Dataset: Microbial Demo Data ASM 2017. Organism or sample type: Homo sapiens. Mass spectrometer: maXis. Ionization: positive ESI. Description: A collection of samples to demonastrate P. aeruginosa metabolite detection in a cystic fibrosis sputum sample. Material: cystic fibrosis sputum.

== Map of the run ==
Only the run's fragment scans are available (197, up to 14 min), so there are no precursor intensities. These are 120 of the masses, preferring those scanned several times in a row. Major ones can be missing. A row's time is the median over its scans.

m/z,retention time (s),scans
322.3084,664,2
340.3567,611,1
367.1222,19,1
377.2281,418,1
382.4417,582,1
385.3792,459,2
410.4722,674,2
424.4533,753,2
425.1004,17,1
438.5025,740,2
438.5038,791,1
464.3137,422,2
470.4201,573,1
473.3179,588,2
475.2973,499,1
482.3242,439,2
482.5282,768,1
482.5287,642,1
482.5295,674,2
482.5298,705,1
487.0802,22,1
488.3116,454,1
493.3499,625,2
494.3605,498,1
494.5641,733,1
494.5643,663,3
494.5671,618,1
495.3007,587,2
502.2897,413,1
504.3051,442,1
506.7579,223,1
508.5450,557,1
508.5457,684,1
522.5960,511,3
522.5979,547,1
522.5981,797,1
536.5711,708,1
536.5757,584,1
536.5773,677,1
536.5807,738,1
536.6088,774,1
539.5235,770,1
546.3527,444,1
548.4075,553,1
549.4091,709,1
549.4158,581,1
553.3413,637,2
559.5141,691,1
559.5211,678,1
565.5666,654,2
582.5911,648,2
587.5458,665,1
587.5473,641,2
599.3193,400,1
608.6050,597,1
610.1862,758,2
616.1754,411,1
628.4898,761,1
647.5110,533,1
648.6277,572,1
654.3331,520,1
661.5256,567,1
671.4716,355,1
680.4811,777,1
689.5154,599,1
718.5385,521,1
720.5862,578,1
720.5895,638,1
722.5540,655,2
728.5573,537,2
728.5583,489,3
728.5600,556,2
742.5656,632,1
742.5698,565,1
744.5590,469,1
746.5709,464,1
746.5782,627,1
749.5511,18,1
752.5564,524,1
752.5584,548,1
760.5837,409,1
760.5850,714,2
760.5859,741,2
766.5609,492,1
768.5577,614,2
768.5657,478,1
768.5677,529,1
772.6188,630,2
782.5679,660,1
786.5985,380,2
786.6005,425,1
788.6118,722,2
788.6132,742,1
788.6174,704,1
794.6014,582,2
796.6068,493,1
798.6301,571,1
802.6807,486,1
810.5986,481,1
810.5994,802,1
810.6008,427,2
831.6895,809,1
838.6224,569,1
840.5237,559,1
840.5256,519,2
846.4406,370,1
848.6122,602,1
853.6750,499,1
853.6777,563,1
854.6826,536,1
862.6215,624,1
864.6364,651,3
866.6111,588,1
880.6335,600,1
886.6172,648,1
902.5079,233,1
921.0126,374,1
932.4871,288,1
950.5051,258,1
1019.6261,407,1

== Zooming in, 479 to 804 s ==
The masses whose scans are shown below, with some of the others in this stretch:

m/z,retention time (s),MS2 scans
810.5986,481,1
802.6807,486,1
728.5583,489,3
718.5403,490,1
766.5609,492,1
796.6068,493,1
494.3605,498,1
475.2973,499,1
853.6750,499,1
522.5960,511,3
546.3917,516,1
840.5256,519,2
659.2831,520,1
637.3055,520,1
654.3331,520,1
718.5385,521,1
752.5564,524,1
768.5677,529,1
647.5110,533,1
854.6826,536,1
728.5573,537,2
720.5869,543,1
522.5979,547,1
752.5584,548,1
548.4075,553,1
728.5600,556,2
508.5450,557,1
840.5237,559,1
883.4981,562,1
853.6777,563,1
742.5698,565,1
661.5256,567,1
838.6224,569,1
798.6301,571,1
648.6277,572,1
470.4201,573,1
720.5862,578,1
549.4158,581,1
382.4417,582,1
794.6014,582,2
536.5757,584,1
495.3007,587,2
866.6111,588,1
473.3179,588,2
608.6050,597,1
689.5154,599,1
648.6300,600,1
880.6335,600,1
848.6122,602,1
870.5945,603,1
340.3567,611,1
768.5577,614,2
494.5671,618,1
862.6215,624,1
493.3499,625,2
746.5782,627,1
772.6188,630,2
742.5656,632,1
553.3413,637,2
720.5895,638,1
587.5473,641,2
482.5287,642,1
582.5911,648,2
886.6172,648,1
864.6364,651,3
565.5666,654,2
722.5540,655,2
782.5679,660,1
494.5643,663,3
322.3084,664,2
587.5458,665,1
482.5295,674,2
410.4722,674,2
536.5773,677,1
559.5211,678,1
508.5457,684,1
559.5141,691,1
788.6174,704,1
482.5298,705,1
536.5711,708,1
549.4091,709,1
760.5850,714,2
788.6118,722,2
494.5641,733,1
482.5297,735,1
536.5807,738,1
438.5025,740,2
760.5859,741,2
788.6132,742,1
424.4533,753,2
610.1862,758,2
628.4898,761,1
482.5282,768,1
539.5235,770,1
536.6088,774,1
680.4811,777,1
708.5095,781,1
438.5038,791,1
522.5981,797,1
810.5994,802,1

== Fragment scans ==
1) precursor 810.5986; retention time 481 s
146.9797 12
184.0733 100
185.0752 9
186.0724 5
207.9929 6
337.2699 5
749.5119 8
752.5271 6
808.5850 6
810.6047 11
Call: Likely formula C46H84NO8P ([M+H]+, ion C46H85NO8P+). Class: Glycerophospholipids.

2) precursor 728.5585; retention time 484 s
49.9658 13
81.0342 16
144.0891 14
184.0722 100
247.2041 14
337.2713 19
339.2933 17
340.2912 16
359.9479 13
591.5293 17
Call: Ion formula probably C41H79NO7P+.

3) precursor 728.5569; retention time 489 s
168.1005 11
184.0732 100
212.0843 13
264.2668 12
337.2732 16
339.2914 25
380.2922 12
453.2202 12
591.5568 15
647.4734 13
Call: Ion formula probably C41H79NO7P+.
Peak assignments:
  337.2732: C21H37O3+
  339.2914: C24H37N+•
  380.2922: C19H43NO4P+

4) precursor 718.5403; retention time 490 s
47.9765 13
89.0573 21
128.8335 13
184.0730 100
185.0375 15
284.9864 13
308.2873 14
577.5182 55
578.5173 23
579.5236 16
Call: Ion formula C39H77NO8P+; adduct and structure open. Class: Glycerophospholipids.
Peak assignments:
  577.5182: C37H69O4+

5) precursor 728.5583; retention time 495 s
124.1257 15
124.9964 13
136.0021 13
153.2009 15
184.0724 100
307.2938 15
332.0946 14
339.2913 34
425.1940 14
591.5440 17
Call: Ion formula probably C41H79NO7P+.

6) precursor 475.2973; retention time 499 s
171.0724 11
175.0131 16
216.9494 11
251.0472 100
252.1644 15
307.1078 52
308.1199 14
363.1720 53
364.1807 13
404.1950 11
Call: Ion formula probably C28H44O4P+. Class: Organic phosphoric acids and derivatives.
Ranked candidates for C28H43O4P [M+H]+:
  CC(C)(C)CC(C)(C)c1ccc(OP(=O)(O)Oc2ccc(C(C)(C)CC(C)(C)C)cc2)cc1, p=0.20
  bis(4-tert-butylphenyl) 2-ethylhexyl phosphate, CCCCC(CC)COP(=O)(Oc1ccc(C(C)(C)C)cc1)Oc1ccc(C(C)(C)C)cc1, p=0.17
  2-hexyldecyl diphenyl phosphate, CCCCCCCCC(CCCCCC)COP(=O)(Oc1ccccc1)Oc1ccccc1, p=0.05
  something else, p=0.58
Peak assignments:
  251.0472: C12H12O4P+
  363.1720: C20H28O4P+
  364.1807: C20H29O4P+•

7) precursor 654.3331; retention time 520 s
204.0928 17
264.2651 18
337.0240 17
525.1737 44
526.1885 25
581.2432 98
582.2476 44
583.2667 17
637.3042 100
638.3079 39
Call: Ion formula probably C33H54NO8P2+. This spectrum alone may not be enough to confirm it.

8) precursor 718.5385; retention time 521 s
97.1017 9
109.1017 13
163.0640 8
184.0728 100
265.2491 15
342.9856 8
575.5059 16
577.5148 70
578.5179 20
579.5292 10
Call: Ion formula C39H77NO8P+; adduct and structure open.

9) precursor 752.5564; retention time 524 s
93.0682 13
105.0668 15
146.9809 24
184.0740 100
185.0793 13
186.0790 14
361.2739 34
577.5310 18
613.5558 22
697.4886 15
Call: Ion formula probably C43H79NO7P+.

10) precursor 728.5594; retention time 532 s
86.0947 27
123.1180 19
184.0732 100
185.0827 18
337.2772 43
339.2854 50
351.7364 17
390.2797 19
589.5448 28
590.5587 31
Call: A weak lead: PC 33:1, C41H80NO8P, [M+H-H2O]+.

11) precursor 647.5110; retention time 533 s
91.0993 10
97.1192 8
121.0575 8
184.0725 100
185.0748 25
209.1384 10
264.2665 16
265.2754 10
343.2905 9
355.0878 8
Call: Likely the lipid SM 30:1;O2 (C35H71N2O6P, [M+H]+).

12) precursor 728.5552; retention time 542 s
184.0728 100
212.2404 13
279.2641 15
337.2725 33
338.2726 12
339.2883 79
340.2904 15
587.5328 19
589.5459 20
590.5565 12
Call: Ion formula probably C41H79NO7P+.

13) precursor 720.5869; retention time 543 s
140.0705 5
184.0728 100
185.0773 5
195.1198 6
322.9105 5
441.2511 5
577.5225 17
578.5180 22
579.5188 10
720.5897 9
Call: Likely the lipid PC O-32:0 (C40H82NO7P, [M+H]+).
Peak assignments:
  140.0705: C7H10NO2+
  720.5897: C40H83NO7P+ (precursor)

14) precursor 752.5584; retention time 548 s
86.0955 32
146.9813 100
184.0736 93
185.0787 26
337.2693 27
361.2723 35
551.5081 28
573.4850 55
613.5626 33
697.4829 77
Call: Ion formula probably C43H79NO7P+.

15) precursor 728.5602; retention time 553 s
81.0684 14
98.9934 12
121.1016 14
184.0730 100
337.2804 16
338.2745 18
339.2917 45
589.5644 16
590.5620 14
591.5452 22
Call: Ion formula probably C41H79NO7P+. This scan alone may not settle the call.

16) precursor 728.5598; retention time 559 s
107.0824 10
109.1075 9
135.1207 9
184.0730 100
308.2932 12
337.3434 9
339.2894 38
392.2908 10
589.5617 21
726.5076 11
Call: Ion formula probably C41H79NO7P+.
Peak assignments:
  339.2894: C21H39O3+

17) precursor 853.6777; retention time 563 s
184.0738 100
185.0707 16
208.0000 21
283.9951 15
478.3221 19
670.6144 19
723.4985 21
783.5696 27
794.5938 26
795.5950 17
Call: Ion formula probably C49H94N2O7P+.
Peak assignments:
  185.0707: C11H9N2O+
  208.0000: C5H7NO6P+
  670.6144: C44H80NO3+

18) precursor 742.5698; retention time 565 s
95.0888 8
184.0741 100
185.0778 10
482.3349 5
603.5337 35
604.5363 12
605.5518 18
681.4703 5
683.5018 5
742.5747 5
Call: A weak lead: PC O-34:3, C42H80NO7P, [M+H]+.
Peak assignments:
  603.5337: C39H71O4+
  605.5518: C39H73O4+
  683.5018: C39H72O7P+ loss of C3H9N
  742.5747: C42H81NO7P+ (precursor)

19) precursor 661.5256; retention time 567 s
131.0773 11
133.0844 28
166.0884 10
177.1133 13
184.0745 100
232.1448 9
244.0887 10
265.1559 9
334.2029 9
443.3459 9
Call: Ion formula probably C36H74N2O6P+.

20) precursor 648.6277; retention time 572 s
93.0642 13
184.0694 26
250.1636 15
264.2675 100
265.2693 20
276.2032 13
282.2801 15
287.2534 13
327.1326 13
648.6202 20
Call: Ion formula probably C42H82NO3+. Much of the strong signal is not assigned to this ion.

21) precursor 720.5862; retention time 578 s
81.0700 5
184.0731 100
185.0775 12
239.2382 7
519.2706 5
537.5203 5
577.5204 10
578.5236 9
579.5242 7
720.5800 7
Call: Likely the lipid PC O-32:0 (C40H82NO7P, [M+H]+).
Peak assignments:
  81.0700: C6H9+
  577.5204: C37H69O4+

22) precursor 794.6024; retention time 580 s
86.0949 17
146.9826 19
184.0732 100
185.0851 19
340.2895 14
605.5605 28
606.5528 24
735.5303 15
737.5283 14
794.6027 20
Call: A weak lead: PC O-38:5, C46H84NO7P, [M+H]+.

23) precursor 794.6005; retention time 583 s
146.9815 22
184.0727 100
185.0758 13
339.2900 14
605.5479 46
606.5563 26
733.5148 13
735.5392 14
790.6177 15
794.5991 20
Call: A weak lead: PC O-38:4;O, C46H86NO8P, [M+H-H2O]+.
Peak assignments:
  339.2900: C21H39O3+
  794.5991: C46H85NO7P+ (precursor)

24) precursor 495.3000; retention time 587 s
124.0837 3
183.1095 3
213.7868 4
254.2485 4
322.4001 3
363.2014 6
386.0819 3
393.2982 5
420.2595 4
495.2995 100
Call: Ion formula C29H45NaO3P+; adduct and structure open. This ion alone may not settle the call.

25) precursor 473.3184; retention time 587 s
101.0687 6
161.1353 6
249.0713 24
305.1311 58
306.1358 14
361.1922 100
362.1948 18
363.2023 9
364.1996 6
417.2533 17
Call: Likely formula C29H45O3P ([M+H]+, ion C29H46O3P+).

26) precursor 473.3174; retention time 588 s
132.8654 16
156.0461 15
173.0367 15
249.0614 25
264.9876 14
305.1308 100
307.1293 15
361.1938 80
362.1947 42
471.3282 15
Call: Ion formula C29H46O3P+; adduct and structure open. This scan alone may not settle the call. Much of the strong signal is not assigned to this ion.

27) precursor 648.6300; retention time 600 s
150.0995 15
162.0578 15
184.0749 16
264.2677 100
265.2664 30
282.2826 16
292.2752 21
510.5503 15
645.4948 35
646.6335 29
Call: Likely the lipid Cer 42:1;O3 (C42H83NO4, [M+H-H2O]+). Much of the strong signal is not assigned to this ion.

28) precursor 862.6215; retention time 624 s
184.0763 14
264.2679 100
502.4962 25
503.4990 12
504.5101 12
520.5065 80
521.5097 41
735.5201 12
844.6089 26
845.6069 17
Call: A weak lead: Hex2Cer 34:1;O2, C46H87NO13, [M+H]+.

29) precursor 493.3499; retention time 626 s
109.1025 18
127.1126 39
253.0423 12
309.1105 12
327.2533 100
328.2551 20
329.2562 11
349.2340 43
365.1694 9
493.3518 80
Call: Ion formula probably C27H50NaO6+.
Peak assignments:
  127.1126: C8H15O+
  327.2533: C19H35O4+
  349.2340: C19H34NaO4+
  493.3518: C27H50NaO6+ (precursor)

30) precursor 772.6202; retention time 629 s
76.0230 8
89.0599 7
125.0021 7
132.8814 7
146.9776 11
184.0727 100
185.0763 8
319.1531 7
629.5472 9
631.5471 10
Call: Likely formula C44H86NO7P ([M+H]+, ion C44H87NO7P+). Class: Glycerophospholipids.

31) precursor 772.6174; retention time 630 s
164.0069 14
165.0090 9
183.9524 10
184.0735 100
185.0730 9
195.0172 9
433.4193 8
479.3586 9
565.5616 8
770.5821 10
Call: Likely formula C44H86NO7P ([M+H]+, ion C44H87NO7P+).

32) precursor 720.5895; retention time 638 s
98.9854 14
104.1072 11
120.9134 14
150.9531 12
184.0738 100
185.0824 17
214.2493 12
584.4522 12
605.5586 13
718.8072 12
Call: A weak lead: PC O-32:0, C40H83NO7P, [M]+.

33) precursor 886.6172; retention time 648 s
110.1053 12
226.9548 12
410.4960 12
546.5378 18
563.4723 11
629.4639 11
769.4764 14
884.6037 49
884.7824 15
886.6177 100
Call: Ion formula C46H89NNaO13+; adduct and structure open. This ion alone may not settle the call.

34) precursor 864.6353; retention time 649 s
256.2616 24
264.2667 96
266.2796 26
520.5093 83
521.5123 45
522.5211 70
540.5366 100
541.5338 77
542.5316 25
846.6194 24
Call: Likely formula C46H89NO13 ([M+H]+, ion C46H90NO13+).

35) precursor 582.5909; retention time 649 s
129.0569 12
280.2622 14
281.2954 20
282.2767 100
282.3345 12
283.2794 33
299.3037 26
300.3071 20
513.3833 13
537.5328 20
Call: Ion formula C36H76N3O2+; adduct and structure open. This ion alone may not settle the call.

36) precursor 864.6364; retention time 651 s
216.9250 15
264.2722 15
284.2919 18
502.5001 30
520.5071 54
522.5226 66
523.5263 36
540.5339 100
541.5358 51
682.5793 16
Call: A weak lead: Hex2Cer 34:0;O2, C46H89NO13, [M+H]+.

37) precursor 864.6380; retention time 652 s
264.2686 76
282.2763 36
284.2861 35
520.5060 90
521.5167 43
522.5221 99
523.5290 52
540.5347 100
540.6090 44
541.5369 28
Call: Likely formula C46H89NO13 ([M+H]+, ion C46H90NO13+).

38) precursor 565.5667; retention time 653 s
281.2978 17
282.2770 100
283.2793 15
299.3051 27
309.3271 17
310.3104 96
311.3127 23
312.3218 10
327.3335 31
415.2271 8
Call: Ion formula C36H73N2O2+; adduct and structure open.

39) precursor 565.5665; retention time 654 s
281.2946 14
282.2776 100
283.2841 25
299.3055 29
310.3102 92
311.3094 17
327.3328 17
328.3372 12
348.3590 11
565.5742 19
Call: Ion formula probably C36H73N2O2+.

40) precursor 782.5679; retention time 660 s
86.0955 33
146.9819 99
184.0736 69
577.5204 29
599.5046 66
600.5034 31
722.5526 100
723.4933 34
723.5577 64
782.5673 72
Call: Likely formula C42H82NO8P ([M+Na]+, ion C42H82NNaO8P+). Class: Glycerophospholipids.
Peak assignments:
  86.0955: C5H12N+
  146.9819: C2H5NaO4P+
  577.5204: C37H69O4+
  599.5046: C39H67O4+
  723.4933: C39H73NaO8P+ loss of C3H9N
  723.5577: C42H78NO6P+•
  782.5673: C42H82NNaO8P+ (precursor)

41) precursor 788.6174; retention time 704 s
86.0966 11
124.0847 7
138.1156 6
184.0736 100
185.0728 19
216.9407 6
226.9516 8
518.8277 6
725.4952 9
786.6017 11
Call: Likely the lipid PC 36:1 (C44H86NO8P, [M+H]+).
Peak assignments:
  86.0966: C5H12N+

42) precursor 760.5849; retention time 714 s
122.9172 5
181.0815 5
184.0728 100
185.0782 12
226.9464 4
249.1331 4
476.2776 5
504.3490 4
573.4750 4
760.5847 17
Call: Likely the lipid PC 34:1 (C42H82NO8P, [M+H]+).
Peak assignments:
  476.2776: C23H43NO7P+
  760.5847: C42H83NO8P+ (precursor)

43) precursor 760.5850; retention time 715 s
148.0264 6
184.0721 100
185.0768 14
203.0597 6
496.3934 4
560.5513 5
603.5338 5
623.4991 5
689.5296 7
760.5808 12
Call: Ion formula probably C42H83NO8P+. Class: Glycerophospholipids.
Peak assignments:
  603.5338: C39H71O4+
  760.5808: C42H83NO8P+ (precursor)

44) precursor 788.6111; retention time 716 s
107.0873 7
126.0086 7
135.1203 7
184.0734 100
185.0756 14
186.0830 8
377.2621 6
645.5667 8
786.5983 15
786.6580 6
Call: Likely the lipid PC 36:1 (C44H86NO8P, [M+H]+).

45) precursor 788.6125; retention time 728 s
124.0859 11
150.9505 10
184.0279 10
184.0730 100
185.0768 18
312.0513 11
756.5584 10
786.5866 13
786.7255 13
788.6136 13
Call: Likely formula C44H86NO8P ([M+H]+, ion C44H87NO8P+). Class: Glycerophospholipids.

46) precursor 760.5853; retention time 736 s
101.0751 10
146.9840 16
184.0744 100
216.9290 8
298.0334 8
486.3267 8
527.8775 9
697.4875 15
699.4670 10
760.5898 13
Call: Ion formula C42H83NO8P+; adduct and structure open.

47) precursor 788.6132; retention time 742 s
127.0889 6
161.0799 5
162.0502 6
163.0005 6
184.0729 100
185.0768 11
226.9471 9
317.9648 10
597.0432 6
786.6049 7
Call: Likely the lipid PC 36:1 (C44H86NO8P, [M+H]+).
Peak assignments:
  161.0799: C7H13O4+
  163.0005: CH8O7P+

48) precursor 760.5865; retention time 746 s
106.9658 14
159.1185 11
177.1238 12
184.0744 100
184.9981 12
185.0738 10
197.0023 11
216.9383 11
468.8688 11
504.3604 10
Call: Ion formula probably C42H83NO8P+.

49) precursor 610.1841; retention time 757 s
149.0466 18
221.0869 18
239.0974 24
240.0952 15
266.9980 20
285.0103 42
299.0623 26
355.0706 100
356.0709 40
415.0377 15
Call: Likely siloxane background ion. This scan alone may not settle the call.

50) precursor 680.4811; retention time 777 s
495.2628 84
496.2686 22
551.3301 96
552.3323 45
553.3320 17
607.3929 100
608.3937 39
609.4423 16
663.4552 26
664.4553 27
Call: Ion formula probably C42H67NO4P+.

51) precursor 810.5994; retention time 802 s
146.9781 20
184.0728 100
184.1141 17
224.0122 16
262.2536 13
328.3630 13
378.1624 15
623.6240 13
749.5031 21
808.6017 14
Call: Likely the lipid PC 38:4 (C46H84NO8P, [M+H]+).

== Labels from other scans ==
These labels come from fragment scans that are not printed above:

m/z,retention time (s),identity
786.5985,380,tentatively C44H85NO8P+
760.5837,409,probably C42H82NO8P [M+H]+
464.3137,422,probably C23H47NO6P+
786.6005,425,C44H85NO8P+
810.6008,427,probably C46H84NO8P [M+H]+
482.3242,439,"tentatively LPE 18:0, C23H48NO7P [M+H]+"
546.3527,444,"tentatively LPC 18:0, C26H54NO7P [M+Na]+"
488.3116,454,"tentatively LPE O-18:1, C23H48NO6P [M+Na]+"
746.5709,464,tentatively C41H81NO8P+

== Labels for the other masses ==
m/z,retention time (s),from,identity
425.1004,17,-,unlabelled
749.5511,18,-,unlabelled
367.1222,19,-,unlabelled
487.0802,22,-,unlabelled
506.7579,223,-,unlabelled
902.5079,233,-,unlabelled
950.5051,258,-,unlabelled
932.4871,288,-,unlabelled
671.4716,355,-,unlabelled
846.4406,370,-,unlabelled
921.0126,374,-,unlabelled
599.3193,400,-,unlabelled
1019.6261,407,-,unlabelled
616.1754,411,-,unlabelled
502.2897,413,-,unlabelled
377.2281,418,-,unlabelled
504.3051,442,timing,probably [M+Na]+ of the molecule that gives 482.3242 (tentatively LPE 18:0)
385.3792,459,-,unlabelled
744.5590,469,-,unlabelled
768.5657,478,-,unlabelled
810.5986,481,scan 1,probably C46H84NO8P [M+H]+
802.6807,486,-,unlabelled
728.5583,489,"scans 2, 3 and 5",tentatively C41H79NO7P+
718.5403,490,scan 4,C39H77NO8P+
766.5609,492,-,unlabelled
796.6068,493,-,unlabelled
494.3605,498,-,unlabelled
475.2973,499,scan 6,tentatively C28H44O4P+
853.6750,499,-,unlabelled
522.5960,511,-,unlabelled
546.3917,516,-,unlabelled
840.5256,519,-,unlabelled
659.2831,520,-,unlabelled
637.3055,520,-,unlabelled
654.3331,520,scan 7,tentatively C33H54NO8P2+
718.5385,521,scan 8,probably C39H77NO8P+
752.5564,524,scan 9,tentatively C43H79NO7P+
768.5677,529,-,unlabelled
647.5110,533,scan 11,"likely SM 30:1;O2, C35H71N2O6P [M+H]+"
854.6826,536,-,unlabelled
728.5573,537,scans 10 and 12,"tentatively PC 33:1, C41H80NO8P [M+H-H2O]+"
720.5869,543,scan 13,"likely PC O-32:0, C40H82NO7P [M+H]+"
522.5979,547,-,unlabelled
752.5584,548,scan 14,tentatively C43H79NO7P+
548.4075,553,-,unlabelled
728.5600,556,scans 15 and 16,tentatively C41H79NO7P+
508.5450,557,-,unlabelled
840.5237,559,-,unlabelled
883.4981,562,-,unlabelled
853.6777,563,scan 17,tentatively C49H94N2O7P+
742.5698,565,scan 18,"tentatively PC O-34:3, C42H80NO7P [M+H]+"
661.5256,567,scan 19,tentatively C36H74N2O6P+
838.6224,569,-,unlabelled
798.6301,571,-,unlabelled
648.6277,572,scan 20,tentatively C42H82NO3+ (the spectrum may be mixed)
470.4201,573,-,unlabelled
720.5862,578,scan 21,"likely PC O-32:0, C40H82NO7P [M+H]+"
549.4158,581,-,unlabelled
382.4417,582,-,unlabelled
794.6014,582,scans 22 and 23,"tentatively PC O-38:5, C46H84NO7P [M+H]+"
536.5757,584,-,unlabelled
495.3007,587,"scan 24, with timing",probably [M+Na]+ of the molecule that gives 473.3179 (C29H45O3P)
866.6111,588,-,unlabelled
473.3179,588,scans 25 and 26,probably C29H45O3P [M+H]+
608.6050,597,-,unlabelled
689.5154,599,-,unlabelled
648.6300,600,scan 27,"likely Cer 42:1;O3, C42H83NO4 [M+H-H2O]+ (the spectrum may be mixed)"
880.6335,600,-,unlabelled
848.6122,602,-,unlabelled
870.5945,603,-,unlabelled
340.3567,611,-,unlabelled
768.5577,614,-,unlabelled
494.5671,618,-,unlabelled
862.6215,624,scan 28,"tentatively Hex2Cer 34:1;O2, C46H87NO13 [M+H]+"
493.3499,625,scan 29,tentatively C27H50NaO6+
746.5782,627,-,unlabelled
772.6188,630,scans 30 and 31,probably C44H86NO7P [M+H]+
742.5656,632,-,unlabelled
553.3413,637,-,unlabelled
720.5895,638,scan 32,"tentatively PC O-32:0, C40H83NO7P [M]+"
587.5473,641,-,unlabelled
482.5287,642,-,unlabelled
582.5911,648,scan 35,probably C36H76N3O2+
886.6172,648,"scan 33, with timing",probably [M+Na]+ of the molecule that gives 864.6364 (tentatively Hex2Cer 34:0;O2)
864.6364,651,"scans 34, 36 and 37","tentatively Hex2Cer 34:0;O2, C46H89NO13 [M+H]+"
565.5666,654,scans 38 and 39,probably C36H73N2O2+
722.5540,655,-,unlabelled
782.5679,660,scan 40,probably C42H82NO8P [M+Na]+
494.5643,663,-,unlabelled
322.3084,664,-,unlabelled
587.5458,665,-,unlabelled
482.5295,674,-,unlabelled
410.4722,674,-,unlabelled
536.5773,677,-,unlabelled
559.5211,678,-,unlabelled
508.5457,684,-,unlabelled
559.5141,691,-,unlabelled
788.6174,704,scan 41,"likely PC 36:1, C44H86NO8P [M+H]+"
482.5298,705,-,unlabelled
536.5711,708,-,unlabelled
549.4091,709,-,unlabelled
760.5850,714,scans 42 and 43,"likely PC 34:1, C42H82NO8P [M+H]+"
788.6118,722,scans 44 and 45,"likely PC 36:1, C44H86NO8P [M+H]+"
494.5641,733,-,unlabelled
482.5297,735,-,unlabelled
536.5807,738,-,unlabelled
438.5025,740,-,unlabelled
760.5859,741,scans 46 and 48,probably C42H83NO8P+
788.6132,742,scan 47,"likely PC 36:1, C44H86NO8P [M+H]+"
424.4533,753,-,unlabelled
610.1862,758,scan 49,probably a siloxane background ion
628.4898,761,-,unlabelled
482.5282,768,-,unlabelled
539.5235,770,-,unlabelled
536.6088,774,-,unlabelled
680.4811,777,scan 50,tentatively C42H67NO4P+
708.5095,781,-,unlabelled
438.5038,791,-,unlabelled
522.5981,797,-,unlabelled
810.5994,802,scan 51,"likely PC 38:4, C46H84NO8P [M+H]+"
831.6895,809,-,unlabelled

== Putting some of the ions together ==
- At 439 s, 2 masses probably come from one molecule, tentatively LPE 18:0 (C23H48NO7P): 482.3242 [M+H]+ and 504.3051 [M+Na]+.
- At 588 s, 2 masses probably come from one molecule, C29H45O3P: 473.3179 [M+H]+ and 495.3007 [M+Na]+.
- At 651 s, 2 masses probably come from one molecule, tentatively Hex2Cer 34:0;O2 (C46H89NO13): 864.6364 [M+H]+ and 886.6172 [M+Na]+.